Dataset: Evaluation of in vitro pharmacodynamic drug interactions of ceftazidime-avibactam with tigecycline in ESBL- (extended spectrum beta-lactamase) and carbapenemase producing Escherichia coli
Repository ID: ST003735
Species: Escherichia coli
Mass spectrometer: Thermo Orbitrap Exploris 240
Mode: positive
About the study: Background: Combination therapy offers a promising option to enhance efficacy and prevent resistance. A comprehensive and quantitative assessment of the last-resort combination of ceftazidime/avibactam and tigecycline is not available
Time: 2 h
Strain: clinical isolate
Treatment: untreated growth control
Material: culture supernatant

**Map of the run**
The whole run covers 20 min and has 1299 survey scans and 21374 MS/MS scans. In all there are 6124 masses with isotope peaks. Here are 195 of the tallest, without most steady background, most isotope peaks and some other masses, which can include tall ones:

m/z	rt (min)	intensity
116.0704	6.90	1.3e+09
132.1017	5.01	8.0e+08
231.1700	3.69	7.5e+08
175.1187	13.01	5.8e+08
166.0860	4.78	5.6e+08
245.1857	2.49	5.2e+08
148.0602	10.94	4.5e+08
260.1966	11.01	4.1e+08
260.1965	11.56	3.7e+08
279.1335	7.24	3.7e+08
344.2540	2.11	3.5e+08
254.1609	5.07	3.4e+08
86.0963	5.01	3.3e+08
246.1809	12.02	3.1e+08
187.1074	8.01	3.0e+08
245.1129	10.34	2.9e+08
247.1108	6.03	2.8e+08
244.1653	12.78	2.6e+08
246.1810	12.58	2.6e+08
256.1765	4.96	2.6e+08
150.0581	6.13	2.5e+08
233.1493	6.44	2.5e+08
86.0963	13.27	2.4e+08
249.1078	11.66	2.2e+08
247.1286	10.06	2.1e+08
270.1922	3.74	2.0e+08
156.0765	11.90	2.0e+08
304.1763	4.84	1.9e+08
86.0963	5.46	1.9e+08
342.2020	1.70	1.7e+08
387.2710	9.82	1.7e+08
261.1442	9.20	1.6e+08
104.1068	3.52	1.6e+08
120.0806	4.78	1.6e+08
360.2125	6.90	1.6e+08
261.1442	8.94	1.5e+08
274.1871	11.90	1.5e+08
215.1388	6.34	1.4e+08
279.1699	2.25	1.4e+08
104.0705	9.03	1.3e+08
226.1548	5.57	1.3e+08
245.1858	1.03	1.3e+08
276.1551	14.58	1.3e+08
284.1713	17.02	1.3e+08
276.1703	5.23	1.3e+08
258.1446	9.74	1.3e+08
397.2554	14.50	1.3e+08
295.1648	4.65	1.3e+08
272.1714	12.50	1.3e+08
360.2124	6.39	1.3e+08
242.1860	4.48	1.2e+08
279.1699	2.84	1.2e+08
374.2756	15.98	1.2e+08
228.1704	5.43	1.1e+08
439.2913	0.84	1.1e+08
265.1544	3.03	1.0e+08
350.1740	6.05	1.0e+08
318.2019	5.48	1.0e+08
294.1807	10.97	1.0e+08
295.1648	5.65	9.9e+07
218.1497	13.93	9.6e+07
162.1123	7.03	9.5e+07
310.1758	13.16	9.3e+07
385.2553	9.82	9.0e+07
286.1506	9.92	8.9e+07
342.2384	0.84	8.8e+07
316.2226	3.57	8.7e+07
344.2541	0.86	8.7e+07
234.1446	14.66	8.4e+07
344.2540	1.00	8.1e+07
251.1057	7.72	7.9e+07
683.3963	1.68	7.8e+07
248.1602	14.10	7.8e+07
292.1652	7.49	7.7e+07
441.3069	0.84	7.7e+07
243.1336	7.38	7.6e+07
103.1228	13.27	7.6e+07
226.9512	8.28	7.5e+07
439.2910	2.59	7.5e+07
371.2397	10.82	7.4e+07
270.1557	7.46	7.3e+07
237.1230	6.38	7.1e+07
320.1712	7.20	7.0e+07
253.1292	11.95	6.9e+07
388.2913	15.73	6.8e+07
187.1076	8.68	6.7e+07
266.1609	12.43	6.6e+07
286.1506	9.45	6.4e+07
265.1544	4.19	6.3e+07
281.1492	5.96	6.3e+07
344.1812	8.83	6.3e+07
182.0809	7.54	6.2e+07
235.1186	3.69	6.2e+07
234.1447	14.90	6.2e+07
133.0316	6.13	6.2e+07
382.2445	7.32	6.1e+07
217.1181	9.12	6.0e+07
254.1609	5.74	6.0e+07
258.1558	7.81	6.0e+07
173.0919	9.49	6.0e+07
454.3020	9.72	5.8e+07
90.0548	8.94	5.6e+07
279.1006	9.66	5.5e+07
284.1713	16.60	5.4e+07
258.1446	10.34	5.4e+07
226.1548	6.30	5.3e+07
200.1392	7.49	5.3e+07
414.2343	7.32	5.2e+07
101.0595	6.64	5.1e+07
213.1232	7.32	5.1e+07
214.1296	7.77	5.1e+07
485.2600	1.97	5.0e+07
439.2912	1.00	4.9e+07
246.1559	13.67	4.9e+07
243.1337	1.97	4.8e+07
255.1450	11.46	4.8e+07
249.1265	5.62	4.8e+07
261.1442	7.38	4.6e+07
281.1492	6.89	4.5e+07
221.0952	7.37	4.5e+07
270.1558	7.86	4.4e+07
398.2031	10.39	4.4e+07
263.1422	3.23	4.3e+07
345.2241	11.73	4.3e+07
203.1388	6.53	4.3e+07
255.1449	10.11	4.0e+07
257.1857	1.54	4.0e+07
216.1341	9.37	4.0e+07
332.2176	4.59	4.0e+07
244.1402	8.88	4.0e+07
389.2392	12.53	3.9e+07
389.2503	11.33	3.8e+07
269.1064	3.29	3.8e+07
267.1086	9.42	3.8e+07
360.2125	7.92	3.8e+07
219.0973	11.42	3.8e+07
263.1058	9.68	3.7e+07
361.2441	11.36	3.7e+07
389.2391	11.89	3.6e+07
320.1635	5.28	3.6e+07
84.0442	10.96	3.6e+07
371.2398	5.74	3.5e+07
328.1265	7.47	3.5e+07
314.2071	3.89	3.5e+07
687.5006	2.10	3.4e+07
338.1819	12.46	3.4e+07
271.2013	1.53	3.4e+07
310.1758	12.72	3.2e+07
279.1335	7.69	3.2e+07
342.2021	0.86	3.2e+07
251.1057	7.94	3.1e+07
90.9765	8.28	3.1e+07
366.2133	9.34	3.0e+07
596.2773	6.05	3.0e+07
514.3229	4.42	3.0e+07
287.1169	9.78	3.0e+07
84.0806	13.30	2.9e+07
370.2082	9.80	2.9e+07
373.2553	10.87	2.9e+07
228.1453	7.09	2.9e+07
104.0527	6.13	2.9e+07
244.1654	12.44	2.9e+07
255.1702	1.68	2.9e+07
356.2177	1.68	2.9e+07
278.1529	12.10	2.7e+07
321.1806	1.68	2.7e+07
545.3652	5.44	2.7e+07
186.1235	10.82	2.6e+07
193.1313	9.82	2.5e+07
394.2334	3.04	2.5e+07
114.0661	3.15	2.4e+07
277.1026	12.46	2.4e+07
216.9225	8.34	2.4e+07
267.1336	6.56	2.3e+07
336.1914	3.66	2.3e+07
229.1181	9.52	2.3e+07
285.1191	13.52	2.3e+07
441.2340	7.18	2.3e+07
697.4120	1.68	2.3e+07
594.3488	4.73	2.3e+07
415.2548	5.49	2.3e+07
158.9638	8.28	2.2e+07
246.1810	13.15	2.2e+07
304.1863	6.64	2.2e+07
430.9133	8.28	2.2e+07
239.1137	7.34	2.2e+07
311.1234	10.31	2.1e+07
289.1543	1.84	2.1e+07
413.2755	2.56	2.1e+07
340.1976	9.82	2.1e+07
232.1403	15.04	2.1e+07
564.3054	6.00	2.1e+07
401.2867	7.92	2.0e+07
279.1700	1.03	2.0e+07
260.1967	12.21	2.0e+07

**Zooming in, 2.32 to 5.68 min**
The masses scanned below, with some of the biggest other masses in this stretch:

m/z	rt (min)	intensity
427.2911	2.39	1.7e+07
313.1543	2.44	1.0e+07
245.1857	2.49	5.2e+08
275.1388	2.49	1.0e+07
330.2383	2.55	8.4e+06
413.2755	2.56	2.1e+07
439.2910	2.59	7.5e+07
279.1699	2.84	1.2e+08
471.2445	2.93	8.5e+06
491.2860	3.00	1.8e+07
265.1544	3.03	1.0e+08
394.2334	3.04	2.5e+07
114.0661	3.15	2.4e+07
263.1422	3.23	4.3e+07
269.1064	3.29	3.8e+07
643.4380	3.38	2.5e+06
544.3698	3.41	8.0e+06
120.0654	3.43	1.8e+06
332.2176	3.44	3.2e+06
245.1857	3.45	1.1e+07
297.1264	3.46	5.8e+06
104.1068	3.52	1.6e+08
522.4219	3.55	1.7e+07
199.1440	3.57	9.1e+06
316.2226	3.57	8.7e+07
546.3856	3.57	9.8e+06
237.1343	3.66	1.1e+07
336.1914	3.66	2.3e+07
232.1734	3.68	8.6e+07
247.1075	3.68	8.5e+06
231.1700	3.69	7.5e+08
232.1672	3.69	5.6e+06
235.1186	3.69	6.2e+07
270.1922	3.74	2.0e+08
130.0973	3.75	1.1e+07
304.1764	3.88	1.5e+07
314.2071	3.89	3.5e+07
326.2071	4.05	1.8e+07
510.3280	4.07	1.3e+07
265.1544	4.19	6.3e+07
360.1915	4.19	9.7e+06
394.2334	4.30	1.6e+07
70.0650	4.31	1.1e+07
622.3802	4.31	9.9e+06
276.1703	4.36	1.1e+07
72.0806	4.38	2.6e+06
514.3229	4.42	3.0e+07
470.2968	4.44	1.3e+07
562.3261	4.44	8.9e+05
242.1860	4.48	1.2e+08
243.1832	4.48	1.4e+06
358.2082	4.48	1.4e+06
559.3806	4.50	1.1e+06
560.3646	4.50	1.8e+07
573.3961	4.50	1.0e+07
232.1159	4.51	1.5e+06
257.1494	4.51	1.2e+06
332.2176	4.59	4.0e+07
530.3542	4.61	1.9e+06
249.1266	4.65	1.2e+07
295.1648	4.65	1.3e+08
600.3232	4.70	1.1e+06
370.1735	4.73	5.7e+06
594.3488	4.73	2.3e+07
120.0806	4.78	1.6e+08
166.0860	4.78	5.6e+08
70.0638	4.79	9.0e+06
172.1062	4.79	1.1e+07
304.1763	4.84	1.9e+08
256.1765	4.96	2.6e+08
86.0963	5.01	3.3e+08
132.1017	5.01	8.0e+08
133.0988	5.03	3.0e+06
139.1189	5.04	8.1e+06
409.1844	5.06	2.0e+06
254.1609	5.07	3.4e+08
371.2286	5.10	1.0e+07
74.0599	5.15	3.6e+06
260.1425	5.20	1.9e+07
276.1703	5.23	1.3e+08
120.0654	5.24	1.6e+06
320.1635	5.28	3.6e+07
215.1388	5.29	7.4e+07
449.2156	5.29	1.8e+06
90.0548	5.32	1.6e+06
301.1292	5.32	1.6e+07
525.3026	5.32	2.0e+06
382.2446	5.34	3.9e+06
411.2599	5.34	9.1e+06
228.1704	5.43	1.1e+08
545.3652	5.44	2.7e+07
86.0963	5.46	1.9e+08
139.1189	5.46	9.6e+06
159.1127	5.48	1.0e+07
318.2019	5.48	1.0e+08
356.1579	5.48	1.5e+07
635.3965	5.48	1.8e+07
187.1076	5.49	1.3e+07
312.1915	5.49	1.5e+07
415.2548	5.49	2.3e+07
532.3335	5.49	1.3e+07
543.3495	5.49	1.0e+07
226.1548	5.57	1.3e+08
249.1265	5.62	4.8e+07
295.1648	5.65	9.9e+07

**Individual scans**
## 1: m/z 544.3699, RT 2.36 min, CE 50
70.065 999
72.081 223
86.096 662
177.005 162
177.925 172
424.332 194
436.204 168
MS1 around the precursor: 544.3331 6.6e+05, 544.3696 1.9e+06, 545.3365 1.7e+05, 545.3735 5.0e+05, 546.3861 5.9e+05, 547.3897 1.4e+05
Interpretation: Low-mass fragments fit 86.096 C5H12N+, 72.081 C4H10N+, 70.065 C4H8N+. Often a marker: 86.096 (leucine or isoleucine immonium), 70.065 (proline immonium); isomers are possible.

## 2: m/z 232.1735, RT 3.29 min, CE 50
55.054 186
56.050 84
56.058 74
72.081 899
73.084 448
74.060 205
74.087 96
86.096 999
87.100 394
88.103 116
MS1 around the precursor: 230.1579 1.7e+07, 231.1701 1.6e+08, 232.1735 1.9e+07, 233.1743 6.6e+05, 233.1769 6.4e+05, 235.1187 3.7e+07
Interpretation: Tentatively H-Ile-Val-OH, CCC(C)C(N)C(=O)NC(C(=O)O)C(C)C or a related isomer (C11H22N2O3, [M+H]+). The selected precursor is its M+1 isotope peak. (p = 0.66)

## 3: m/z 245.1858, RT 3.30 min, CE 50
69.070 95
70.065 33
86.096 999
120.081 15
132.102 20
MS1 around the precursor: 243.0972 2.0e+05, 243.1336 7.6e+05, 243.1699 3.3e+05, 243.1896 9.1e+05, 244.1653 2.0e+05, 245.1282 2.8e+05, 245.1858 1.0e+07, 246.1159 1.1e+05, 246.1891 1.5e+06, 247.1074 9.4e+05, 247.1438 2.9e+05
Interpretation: Tentatively H-Leu-Ile-OH, CCC(C)C(NC(=O)C(N)CC(C)C)C(=O)O or a related isomer (C12H24N2O3, [M+H]+). (p = 0.58). Class: Carboxylic acids and derivatives.
Annotated peaks:
  69.070 C5H9+
  86.096 C5H12N+

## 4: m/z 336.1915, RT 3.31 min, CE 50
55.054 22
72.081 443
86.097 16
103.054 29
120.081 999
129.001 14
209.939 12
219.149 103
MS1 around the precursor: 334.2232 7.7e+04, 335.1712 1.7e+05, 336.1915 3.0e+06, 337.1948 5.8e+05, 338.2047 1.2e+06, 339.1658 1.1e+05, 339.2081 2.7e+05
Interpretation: Ion C17H26N3O4+, likely [M+H]+ of C17H25N3O4; structure open. (p = 1.00).
Annotated peaks:
  72.081 C4H10N+
  120.081 C8H10N+
  219.149 C13H19N2O+

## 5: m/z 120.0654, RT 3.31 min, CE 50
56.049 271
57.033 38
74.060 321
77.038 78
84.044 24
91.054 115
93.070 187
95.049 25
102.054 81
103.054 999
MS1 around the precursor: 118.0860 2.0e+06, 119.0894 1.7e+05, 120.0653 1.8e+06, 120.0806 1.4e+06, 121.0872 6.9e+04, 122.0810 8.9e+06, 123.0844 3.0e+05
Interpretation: The ion is C4H10NO3+.

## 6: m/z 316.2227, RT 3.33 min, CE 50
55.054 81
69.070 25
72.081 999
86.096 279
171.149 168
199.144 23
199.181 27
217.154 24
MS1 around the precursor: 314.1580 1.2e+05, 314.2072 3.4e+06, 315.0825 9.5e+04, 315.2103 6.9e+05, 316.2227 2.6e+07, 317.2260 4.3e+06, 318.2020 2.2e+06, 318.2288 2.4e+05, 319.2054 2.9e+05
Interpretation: Likely CC(C)C(N)C(=O)NC(C(=O)NC(C(=O)O)C(C)C)C(C)C or a close isomer (C15H29N3O4, [M+H]+). (p = 0.77).
Annotated peaks:
  55.054 C4H7+
  72.081 C4H10N+
  86.096 C5H12N+
  171.149 C9H19N2O+

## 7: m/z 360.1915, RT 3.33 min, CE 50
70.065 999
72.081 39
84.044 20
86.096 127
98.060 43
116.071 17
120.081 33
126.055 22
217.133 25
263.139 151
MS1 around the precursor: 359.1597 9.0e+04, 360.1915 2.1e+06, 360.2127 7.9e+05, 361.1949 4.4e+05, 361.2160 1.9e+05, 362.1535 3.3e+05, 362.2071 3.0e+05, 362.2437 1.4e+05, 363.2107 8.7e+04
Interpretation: Likely Pro-Pro-Phe, O=C(O)C(Cc1ccccc1)NC(=O)C1CCCN1C(=O)C1CCCN1 or a close isomer (C19H25N3O4, [M+H]+). (p = 0.73).
Annotated peaks:
  70.065 C4H8N+
  86.096 C5H12N+
  98.060 C5H8NO+
  263.139 C14H19N2O3+

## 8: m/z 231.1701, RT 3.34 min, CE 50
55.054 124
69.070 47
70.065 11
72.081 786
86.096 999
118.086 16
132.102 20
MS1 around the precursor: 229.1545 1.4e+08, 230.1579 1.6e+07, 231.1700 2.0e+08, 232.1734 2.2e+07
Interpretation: Tentatively ValylIsoleucine, CCC(C)C(NC(=O)C(N)C(C)C)C(=O)O or a related isomer (C11H22N2O3, [M+H]+). (p = 0.55). Class: Carboxylic acids and derivatives.
Annotated peaks:
  55.054 C4H7+
  69.070 C5H9+
  72.081 C4H10N+
  86.096 C5H12N+

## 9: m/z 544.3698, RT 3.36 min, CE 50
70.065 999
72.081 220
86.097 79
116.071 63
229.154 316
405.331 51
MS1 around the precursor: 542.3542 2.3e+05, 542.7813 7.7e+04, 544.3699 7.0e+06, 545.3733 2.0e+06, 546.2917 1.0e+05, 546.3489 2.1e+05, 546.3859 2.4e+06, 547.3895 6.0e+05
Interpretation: Low-mass fragments fit 116.071 C5H10NO2+, 86.097 C5H12N+, 72.081 C4H10N+, 70.065 C4H8N+. Often a marker: 70.065 (proline immonium); isomers are possible.

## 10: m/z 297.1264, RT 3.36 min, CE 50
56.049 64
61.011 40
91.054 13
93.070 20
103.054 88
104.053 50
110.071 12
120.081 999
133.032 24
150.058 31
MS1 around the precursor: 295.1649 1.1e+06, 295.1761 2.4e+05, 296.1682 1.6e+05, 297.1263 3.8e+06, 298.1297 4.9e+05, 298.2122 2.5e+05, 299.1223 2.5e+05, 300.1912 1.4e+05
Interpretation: Likely H-Phe-Met-OH, CSCCC(NC(=O)C(N)Cc1ccccc1)C(=O)O or a close isomer (C14H20N2O3S, [M+H]+). (p = 0.84). Class: Carboxylic acids and derivatives.
Annotated peaks:
  56.049 C3H6N+
  61.011 C2H5S+
  103.054 C8H7+
  104.053 C4H10NS+
  120.081 C8H10N+

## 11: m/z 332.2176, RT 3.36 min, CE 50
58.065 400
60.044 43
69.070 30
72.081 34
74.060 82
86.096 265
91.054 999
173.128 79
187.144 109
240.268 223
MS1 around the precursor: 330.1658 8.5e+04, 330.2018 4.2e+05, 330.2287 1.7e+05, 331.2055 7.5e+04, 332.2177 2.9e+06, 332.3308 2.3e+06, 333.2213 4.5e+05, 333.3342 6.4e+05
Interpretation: Ion C15H30N3O5+, likely [M+H]+ of C15H29N3O5; structure open. This scan alone may not settle the call. (p = 0.92).
Annotated peaks:
  58.065 C3H8N+
  60.044 C2H6NO+
  74.060 C3H8NO+
  86.096 C5H12N+
  91.054 C7H7+
  173.128 C8H17N2O2+
  187.144 C9H19N2O2+
Ranked candidates for C15H29N3O5 [M+H]+:
  Ile-Thr-Val, CCC(C)C(N)C(=O)NC(C(=O)NC(C(=O)O)C(C)C)C(C)O: 0.45
  Leu-Thr-Val, CC(C)CC(N)C(=O)NC(C(=O)NC(C(=O)O)C(C)C)C(C)O: 0.07
  other: 0.48

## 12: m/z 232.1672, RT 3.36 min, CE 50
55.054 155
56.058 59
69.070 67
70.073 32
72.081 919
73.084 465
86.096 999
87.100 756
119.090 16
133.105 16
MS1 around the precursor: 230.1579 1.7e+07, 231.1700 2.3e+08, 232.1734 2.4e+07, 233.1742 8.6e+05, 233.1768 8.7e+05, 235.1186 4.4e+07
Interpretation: Low-mass fragments fit 86.096 C5H12N+, 72.081 C4H10N+, 69.070 C5H9+, 55.054 C4H7+. Often a marker: 86.096 (leucine or isoleucine immonium); isomers are possible. The spectrum may be mixed.

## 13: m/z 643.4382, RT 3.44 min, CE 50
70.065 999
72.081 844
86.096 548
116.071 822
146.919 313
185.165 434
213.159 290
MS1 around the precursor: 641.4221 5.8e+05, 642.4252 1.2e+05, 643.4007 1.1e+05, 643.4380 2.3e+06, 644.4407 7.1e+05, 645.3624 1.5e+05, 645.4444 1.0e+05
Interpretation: C31H59N6O8+ fits the precursor's mass; [M+H]+ of C31H58N6O8. Structure not assigned.
Annotated peaks:
  70.065 C4H8N+
  72.081 C4H10N+
  86.096 C5H12N+
  116.071 C5H10NO2+
  185.165 C10H21N2O+
  213.159 C11H21N2O2+

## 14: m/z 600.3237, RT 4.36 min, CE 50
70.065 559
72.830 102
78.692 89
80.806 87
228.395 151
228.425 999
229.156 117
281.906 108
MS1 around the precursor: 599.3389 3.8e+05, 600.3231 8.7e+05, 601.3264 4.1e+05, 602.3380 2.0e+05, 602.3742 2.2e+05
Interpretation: Tentative composition C27H46N5O10+. This scan alone may not settle the call. Much of the strong signal is not assigned to this ion.

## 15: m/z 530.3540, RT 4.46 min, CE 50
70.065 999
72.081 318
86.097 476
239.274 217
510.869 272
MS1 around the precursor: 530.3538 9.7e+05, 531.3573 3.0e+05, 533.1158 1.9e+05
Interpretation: Low-mass fragments fit 86.097 C5H12N+, 72.081 C4H10N+, 70.065 C4H8N+. Often a marker: 86.097 (leucine or isoleucine immonium), 70.065 (proline immonium); isomers are possible.

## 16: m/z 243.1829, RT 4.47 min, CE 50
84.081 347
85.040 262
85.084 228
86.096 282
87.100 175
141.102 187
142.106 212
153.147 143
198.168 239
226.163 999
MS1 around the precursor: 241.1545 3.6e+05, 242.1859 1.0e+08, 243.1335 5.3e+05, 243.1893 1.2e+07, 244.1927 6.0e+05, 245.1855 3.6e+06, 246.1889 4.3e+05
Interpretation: Low-mass fragments fit 141.102 C7H13N2O+, 86.096 C5H12N+, 85.040 C3H5N2O+, 84.081 C5H10N+. Often a marker: 86.096 (leucine or isoleucine immonium), 84.081 (lysine or pipecolate immonium); isomers are possible. The spectrum may be mixed.

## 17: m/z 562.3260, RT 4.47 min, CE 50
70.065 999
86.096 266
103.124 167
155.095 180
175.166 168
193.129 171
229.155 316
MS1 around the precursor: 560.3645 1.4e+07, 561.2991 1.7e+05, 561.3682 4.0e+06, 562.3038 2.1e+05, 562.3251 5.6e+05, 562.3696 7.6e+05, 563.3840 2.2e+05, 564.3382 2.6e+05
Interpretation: Low-mass fragments fit 86.096 C5H12N+, 70.065 C4H8N+. Often a marker: 86.096 (leucine or isoleucine immonium), 70.065 (proline immonium); isomers are possible. The spectrum may be mixed.

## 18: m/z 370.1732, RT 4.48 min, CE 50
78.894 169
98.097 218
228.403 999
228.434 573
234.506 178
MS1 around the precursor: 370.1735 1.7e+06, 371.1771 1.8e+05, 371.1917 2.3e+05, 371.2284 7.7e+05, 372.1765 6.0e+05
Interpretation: The ion is C15H29KN3O5+. This ion alone may not settle the call. Much of the strong signal is not assigned to this ion.

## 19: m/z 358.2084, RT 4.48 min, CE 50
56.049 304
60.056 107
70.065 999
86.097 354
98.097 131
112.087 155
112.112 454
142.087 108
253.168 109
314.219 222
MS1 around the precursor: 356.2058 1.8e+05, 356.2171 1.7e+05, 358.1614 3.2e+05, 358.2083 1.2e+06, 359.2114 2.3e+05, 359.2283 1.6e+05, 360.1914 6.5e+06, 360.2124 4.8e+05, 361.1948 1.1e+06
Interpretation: Ion C15H28N5O5+, likely [M+H]+ of C15H27N5O5; structure open. (p = 0.80).
Annotated peaks:
  56.049 C3H6N+
  70.065 C4H8N+
  86.097 C5H12N+
  98.097 C6H12N+
  112.087 C5H10N3+
  112.112 C7H14N+
  142.087 C7H12NO2+
  314.219 C14H28N5O3+

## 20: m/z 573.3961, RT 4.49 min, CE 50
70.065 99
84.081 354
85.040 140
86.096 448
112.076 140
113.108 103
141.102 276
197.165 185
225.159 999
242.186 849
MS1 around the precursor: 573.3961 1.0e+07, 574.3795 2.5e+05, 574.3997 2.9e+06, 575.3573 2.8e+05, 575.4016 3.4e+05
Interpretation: Formula candidates: C27H53N6O7+, score 0.72. If right, neutral C27H52N6O7, [M+H]+. If C27H53N6O7+: assigned product ions: 242.186 C12H24N3O2+, 225.159 C12H21N2O2+, 197.165 C11H21N2O+, 141.102 C7H13N2O+, 113.108 C6H13N2+, 112.076 C6H10NO+, 86.096 C5H12N+, 85.040 C3H5N2O+, 84.081 C5H10N+, 70.065 C4H8N+.

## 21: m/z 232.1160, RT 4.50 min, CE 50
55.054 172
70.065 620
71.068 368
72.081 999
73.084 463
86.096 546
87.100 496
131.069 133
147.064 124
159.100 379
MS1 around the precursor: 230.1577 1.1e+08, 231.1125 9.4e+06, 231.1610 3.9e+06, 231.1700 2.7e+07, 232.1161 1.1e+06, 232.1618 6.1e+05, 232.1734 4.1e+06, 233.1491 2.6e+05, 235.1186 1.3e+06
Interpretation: The ion is C13H15N2O2+. The selected precursor is its M+1 isotope peak. The spectrum may be mixed.

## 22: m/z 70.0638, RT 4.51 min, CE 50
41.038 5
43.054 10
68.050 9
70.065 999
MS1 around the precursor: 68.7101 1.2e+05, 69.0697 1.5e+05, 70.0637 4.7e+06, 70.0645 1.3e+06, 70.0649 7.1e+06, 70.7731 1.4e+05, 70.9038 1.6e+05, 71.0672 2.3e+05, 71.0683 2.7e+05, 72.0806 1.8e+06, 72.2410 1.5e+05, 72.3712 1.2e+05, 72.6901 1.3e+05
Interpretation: Tentative composition C4H8N+. (p = 0.88).
Annotated peaks:
  41.038 C3H5+
  43.054 C3H7+
  70.065 C4H8N+ precursor

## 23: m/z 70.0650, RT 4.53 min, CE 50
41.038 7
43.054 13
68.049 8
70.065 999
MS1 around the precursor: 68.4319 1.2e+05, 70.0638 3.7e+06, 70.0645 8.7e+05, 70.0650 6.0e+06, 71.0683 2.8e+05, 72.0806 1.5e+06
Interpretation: The ion is C4H8N+. May be an in-source fragment. (p = 0.99).
Annotated peaks:
  41.038 C3H5+
  43.054 C3H7+
  70.065 C4H8N+ precursor

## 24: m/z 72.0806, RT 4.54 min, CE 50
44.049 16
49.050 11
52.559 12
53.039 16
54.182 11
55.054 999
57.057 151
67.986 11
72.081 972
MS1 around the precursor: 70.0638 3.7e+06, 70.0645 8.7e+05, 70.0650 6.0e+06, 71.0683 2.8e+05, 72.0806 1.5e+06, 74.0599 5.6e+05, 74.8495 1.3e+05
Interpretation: The ion is C4H10N+. May be an in-source fragment. (p = 1.00).
Annotated peaks:
  55.054 C4H7+
  72.081 C4H10N+ precursor

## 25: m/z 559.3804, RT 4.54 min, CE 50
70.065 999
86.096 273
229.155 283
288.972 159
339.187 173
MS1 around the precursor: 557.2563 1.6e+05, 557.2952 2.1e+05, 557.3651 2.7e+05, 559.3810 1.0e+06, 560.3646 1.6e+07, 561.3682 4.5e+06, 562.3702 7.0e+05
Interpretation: Ion C26H51N6O7+, likely [M+NH4]+ of C26H47N5O7; structure open. This scan alone may not settle the call. (p = 0.72).
Annotated peaks:
  70.065 C4H8N+
  86.096 C5H12N+
  229.155 C11H21N2O3+
  339.187 C12H27N4O7+

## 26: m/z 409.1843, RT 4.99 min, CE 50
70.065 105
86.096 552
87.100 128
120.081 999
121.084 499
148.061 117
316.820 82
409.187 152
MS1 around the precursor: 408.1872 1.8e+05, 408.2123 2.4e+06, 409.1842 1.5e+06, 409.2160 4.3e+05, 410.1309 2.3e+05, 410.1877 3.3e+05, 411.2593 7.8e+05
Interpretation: Ion C17H30KN4O5+, likely [M+K]+ of C17H30N4O5; structure open. This ion alone may not settle the call. (p = 0.90).
Annotated peaks:
  70.065 C4H8N+
  86.096 C5H12N+
  120.081 C8H10N+
  409.187 C17H30KN4O5+ precursor

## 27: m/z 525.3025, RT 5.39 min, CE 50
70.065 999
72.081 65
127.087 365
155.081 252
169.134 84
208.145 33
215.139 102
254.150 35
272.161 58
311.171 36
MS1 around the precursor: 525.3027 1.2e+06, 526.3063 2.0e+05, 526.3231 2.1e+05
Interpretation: Tentative composition C24H41N6O7+. (p = 0.72).
Annotated peaks:
  70.065 C4H8N+
  72.081 C4H10N+
  127.087 C6H11N2O+
  155.081 C7H11N2O2+
  169.134 C9H17N2O+
  215.139 C10H19N2O3+

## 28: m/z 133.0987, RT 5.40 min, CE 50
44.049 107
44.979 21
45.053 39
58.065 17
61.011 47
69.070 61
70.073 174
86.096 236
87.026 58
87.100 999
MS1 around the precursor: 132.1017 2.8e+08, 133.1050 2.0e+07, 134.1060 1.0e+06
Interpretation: Low-mass fragments fit 86.096 C5H12N+, 69.070 C5H9+, 44.049 C2H6N+. Often a marker: 86.096 (leucine or isoleucine immonium); isomers are possible. The spectrum may be mixed.

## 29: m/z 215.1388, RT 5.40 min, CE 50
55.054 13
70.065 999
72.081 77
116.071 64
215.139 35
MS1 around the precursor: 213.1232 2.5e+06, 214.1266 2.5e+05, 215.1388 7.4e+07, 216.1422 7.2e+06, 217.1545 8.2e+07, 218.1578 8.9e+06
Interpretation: Likely H-Pro-Val-OH, CC(C)C(NC(=O)C1CCCN1)C(=O)O or a close isomer (C10H18N2O3, [M+H]+). (p = 0.78).
Annotated peaks:
  70.065 C4H8N+
  72.081 C4H10N+
  116.071 C5H10NO2+
  215.139 C10H19N2O3+ precursor

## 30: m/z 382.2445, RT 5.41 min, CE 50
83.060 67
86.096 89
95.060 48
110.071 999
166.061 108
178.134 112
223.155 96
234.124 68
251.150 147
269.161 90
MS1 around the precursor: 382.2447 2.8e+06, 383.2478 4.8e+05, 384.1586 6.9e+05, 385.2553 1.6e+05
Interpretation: Ion C18H32N5O4+, likely [M+H]+ of C18H31N5O4; structure open. (p = 1.00). Class: Polypeptides.
Annotated peaks:
  83.060 C4H7N2+
  86.096 C5H12N+
  95.060 C5H7N2+
  110.071 C5H8N3+
  166.061 C7H8N3O2+
  178.134 C10H16N3+
  223.155 C11H19N4O+
  234.124 C12H16N3O2+
  251.150 C12H19N4O2+
  269.161 C12H21N4O3+
Ranked candidates for C18H31N5O4 [M+H]+:
  CC(C)CC(N)C(=O)NC(Cc1cnc[nH]1)C(=O)NC(CC(C)C)C(=O)O: 0.15
  CCC(C)C(NC(=O)C(Cc1cnc[nH]1)NC(=O)C(N)CC(C)C)C(=O)O: 0.09
  CCC(C)C(N)C(=O)NC(Cc1cnc[nH]1)C(=O)NC(CC(C)C)C(=O)O: 0.05
  CCC(C)C(N)C(=O)NC(Cc1cnc[nH]1)C(=O)NC(C(=O)O)C(C)CC: 0.04
  other: 0.67

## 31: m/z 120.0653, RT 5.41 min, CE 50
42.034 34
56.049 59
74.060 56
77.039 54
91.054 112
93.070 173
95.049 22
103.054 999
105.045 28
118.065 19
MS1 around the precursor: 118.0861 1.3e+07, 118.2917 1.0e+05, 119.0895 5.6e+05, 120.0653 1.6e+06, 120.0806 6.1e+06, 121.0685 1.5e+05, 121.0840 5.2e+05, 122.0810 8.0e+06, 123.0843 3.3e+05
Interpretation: The ion is C4H10NO3+. The spectrum may be mixed.

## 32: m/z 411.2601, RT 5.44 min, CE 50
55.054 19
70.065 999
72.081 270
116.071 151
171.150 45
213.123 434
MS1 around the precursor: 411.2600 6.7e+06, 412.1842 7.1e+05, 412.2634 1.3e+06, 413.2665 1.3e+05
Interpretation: Tentatively CC(C)C(N)C(=O)NC(C(=O)N1CCCC1C(=O)N1CCCC1C(=O)O)C(C)C or a related isomer (C20H34N4O5, [M+H]+). (p = 0.56). Class: Polypeptides.
Annotated peaks:
  70.065 C4H8N+
  72.081 C4H10N+
  116.071 C5H10NO2+
  171.150 C9H19N2O+
  213.123 C10H17N2O3+

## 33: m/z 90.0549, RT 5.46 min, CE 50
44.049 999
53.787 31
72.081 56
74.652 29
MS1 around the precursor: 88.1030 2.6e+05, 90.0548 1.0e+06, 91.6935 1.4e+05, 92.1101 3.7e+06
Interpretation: The ion is C3H8NO2+. (p = 1.00). Class: Carboxylic acids and derivatives. May be an in-source fragment.
Annotated peaks:
  44.049 C2H6N+

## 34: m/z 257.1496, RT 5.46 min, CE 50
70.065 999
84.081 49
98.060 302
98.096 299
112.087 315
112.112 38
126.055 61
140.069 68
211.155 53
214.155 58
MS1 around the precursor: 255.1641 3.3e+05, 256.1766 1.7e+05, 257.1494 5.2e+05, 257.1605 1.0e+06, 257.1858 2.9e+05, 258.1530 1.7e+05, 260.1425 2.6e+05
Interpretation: Low-mass fragments fit 126.055 C6H8NO2+, 112.087 C5H10N3+, 98.096 C6H12N+, 98.060 C5H8NO+, 70.065 C4H8N+. Often a marker: 70.065 (proline immonium); isomers are possible. The spectrum may be mixed.

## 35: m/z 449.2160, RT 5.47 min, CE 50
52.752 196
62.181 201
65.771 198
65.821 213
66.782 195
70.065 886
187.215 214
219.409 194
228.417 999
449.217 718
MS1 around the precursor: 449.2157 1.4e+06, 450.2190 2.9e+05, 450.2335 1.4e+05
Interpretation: Comes out with scan 32, and the two masses fit one molecule, C20H34N4O5, as [M+H]+ there and [M+K]+ here. The ion is then C20H34KN4O5+.

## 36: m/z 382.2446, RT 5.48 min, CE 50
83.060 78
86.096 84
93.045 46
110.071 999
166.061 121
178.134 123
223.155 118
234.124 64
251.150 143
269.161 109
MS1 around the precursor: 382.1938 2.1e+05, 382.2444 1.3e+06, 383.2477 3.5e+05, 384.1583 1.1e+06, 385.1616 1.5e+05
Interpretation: Ion C18H32N5O4+, likely [M+H]+ of C18H31N5O4; structure open. (p = 1.00).
Annotated peaks:
  83.060 C4H7N2+
  86.096 C5H12N+
  93.045 C5H5N2+
  110.071 C5H8N3+
  166.061 C7H8N3O2+
  178.134 C10H16N3+
  223.155 C11H19N4O+
  234.124 C12H16N3O2+
  251.150 C12H19N4O2+
  269.161 C12H21N4O3+
Ranked candidates for C18H31N5O4 [M+H]+:
  CC(C)CC(N)C(=O)NC(Cc1cnc[nH]1)C(=O)NC(CC(C)C)C(=O)O: 0.15
  CCC(C)C(NC(=O)C(Cc1cnc[nH]1)NC(=O)C(N)CC(C)C)C(=O)O: 0.09
  CCC(C)C(N)C(=O)NC(Cc1cnc[nH]1)C(=O)NC(CC(C)C)C(=O)O: 0.05
  CCC(C)C(N)C(=O)NC(Cc1cnc[nH]1)C(=O)NC(C(=O)O)C(C)CC: 0.04
  other: 0.67

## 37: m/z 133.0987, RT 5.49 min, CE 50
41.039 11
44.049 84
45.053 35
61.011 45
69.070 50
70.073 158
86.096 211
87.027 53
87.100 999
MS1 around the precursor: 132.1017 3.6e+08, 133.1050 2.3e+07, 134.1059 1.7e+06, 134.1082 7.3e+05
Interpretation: Low-mass fragments fit 86.096 C5H12N+, 69.070 C5H9+, 44.049 C2H6N+. Often a marker: 86.096 (leucine or isoleucine immonium); isomers are possible. The spectrum may be mixed.

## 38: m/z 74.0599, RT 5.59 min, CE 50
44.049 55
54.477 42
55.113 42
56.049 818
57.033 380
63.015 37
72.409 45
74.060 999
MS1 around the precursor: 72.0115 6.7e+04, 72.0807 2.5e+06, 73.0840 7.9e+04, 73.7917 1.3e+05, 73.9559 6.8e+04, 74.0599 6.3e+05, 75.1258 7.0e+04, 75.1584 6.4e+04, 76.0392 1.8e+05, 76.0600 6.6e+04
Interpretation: Ion C3H8NO+, likely [M+H]+ of C3H7NO; structure open. (p = 0.91).
Annotated peaks:
  44.049 C2H6N+
  56.049 C3H6N+
  57.033 C3H5O+
  74.060 C3H8NO+ precursor
Ranked candidates for C3H7NO [M+H]+:
  Aminoacetone, CC(=O)CN: 0.12
  Propanamide, CCC(N)=O: 0.04
  other: 0.84

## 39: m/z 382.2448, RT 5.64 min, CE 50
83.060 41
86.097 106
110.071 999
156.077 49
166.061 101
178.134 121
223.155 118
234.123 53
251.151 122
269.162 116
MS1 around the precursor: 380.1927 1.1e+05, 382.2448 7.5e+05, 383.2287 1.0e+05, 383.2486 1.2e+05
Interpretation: Ion C18H32N5O4+, likely [M+H]+ of C18H31N5O4; structure open. (p = 1.00).
Annotated peaks:
  83.060 C4H7N2+
  86.097 C5H12N+
  110.071 C5H8N3+
  156.077 C6H10N3O2+
  166.061 C7H8N3O2+
  178.134 C10H16N3+
  223.155 C11H19N4O+
  234.123 C12H16N3O2+
  251.151 C12H19N4O2+
  269.162 C14H23NO4+•
Ranked candidates for C18H31N5O4 [M+H]+:
  CC(C)CC(N)C(=O)NC(Cc1cnc[nH]1)C(=O)NC(CC(C)C)C(=O)O: 0.15
  CCC(C)C(NC(=O)C(Cc1cnc[nH]1)NC(=O)C(N)CC(C)C)C(=O)O: 0.09
  CCC(C)C(N)C(=O)NC(Cc1cnc[nH]1)C(=O)NC(CC(C)C)C(=O)O: 0.05
  CCC(C)C(N)C(=O)NC(Cc1cnc[nH]1)C(=O)NC(C(=O)O)C(C)CC: 0.04
  other: 0.67

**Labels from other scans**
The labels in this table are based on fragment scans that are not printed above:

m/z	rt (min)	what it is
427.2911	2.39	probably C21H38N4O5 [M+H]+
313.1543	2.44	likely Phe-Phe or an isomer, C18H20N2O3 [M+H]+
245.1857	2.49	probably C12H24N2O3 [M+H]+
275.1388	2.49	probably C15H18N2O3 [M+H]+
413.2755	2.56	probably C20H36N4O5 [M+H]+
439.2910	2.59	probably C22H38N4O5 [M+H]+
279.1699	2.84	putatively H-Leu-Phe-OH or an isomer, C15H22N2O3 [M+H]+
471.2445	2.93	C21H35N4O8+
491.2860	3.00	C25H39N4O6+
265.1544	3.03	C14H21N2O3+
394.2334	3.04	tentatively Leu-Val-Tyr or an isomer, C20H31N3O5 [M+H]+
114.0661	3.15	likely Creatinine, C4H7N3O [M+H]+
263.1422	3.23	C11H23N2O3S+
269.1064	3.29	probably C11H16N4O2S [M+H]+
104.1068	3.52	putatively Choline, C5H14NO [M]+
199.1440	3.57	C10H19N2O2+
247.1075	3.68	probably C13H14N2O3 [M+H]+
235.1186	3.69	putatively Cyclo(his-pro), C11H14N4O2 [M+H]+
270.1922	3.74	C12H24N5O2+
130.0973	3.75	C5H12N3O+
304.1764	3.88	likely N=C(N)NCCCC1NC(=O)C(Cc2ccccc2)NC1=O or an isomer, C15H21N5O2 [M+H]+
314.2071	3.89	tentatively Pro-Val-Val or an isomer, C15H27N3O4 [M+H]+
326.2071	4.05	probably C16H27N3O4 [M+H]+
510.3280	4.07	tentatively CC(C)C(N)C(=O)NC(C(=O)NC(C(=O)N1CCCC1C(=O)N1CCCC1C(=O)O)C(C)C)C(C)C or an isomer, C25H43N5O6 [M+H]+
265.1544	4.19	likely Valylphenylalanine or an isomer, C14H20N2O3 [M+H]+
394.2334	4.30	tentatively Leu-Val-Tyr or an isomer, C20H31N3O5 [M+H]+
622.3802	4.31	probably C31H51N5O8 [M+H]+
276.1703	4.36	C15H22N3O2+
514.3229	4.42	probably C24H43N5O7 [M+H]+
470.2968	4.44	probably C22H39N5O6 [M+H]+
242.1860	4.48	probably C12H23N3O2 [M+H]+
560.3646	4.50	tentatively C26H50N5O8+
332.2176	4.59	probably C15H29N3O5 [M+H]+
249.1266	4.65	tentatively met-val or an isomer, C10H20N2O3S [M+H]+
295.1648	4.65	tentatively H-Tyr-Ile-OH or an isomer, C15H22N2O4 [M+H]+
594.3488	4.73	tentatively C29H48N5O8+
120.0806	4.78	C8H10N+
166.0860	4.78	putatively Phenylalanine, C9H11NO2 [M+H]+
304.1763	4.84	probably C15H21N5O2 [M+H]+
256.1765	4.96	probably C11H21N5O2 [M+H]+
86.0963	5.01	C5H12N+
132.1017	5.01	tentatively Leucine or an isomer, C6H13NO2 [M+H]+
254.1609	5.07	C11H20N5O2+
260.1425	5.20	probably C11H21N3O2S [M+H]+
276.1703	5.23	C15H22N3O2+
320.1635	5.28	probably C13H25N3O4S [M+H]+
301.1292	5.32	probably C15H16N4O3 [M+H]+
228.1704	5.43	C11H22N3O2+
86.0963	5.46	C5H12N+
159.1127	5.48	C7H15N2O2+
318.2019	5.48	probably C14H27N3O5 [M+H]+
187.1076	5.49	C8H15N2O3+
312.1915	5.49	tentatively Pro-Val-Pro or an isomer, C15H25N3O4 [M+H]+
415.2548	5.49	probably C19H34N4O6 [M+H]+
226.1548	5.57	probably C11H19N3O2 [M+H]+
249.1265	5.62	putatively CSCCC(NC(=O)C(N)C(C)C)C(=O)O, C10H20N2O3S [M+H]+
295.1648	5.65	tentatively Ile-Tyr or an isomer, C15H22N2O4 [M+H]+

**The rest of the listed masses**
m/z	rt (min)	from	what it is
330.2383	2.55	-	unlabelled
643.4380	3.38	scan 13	probably C31H58N6O8 [M+H]+
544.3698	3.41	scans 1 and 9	unlabelled
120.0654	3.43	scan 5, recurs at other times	probably C4H10NO3+ (perhaps background, or a peak's tail)
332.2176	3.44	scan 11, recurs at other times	probably C15H29N3O5 [M+H]+ (perhaps background, or a peak's tail)
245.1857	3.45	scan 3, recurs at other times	tentatively H-Leu-Ile-OH or an isomer, C12H24N2O3 [M+H]+ (perhaps background, or a peak's tail)
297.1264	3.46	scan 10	likely H-Phe-Met-OH or an isomer, C14H20N2O3S [M+H]+
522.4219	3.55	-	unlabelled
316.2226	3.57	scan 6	likely CC(C)C(N)C(=O)NC(C(=O)NC(C(=O)O)C(C)C)C(C)C or an isomer, C15H29N3O4 [M+H]+
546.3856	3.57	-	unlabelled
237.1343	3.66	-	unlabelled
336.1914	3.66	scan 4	probably C17H25N3O4 [M+H]+
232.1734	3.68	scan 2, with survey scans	probably an isotope peak of 231.1700
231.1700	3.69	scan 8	tentatively ValylIsoleucine or an isomer, C11H22N2O3 [M+H]+
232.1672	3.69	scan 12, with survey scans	probably an isotope peak of 231.1700
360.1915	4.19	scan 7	likely Pro-Pro-Phe or an isomer, C19H25N3O4 [M+H]+
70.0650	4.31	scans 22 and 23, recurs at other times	tentatively C4H8N+ (perhaps background, or a peak's tail)
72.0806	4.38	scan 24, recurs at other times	C4H10N+ (perhaps background, or a peak's tail)
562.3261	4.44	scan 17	unlabelled
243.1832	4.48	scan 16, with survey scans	probably an isotope peak of 242.1860
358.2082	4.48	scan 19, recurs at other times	probably C15H27N5O5 [M+H]+ (perhaps background, or a peak's tail)
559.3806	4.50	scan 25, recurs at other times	probably C26H47N5O7 [M+NH4]+ (perhaps background, or a peak's tail)
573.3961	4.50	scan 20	unlabelled
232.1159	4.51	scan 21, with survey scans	probably an isotope peak of 231.1125
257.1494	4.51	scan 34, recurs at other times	unlabelled (perhaps background, or a peak's tail)
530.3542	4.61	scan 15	unlabelled
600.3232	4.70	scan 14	tentatively C27H46N5O10+ (the spectrum may be mixed)
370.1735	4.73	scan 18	probably C15H29KN3O5+ (the spectrum may be mixed)
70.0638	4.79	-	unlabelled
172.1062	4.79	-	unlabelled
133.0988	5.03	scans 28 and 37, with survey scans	probably an isotope peak of 132.1017
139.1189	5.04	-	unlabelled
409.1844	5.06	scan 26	probably C17H30N4O5 [M+K]+
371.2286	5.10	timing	probably [M+H]+ of the molecule that gives 409.1844 (C17H30N4O5)
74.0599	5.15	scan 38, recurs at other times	probably C3H7NO [M+H]+ (perhaps background, or a peak's tail)
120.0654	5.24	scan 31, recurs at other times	probably C4H10NO3+ (the spectrum may be mixed) (perhaps background, or a peak's tail)
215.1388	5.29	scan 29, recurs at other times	likely H-Pro-Val-OH or an isomer, C10H18N2O3 [M+H]+ (perhaps background, or a peak's tail)
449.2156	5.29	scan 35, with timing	probably [M+K]+ of the molecule that gives 411.2599 (C20H34N4O5)
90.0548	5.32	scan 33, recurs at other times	C3H8NO2+ (perhaps background, or a peak's tail)
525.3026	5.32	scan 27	tentatively C24H41N6O7+
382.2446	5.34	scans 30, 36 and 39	probably C18H31N5O4 [M+H]+
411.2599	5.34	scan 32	tentatively CC(C)C(N)C(=O)NC(C(=O)N1CCCC1C(=O)N1CCCC1C(=O)O)C(C)C or an isomer, C20H34N4O5 [M+H]+
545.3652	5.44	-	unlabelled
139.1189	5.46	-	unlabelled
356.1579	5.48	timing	probably [M+K]+ of the molecule that gives 318.2019 (C14H27N3O5)
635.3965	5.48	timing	probably [2M+H]+ of the molecule that gives 318.2019 (C14H27N3O5)
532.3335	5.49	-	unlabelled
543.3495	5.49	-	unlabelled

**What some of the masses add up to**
- At 5.06 min, 2 masses probably come from one molecule, C17H30N4O5: 409.1844 [M+K]+ and 371.2286 [M+H]+.
- At 5.34 min, 2 masses probably come from one molecule, tentatively CC(C)C(N)C(=O)NC(C(=O)N1CCCC1C(=O)N1CCCC1C(=O)O)C(C)C or an isomer (C20H34N4O5): 411.2599 [M+H]+ and 449.2156 [M+K]+.
- At 5.48 min, 3 masses probably come from one molecule, C14H27N3O5: 318.2019 [M+H]+, 356.1579 [M+K]+ and 635.3965 [2M+H]+.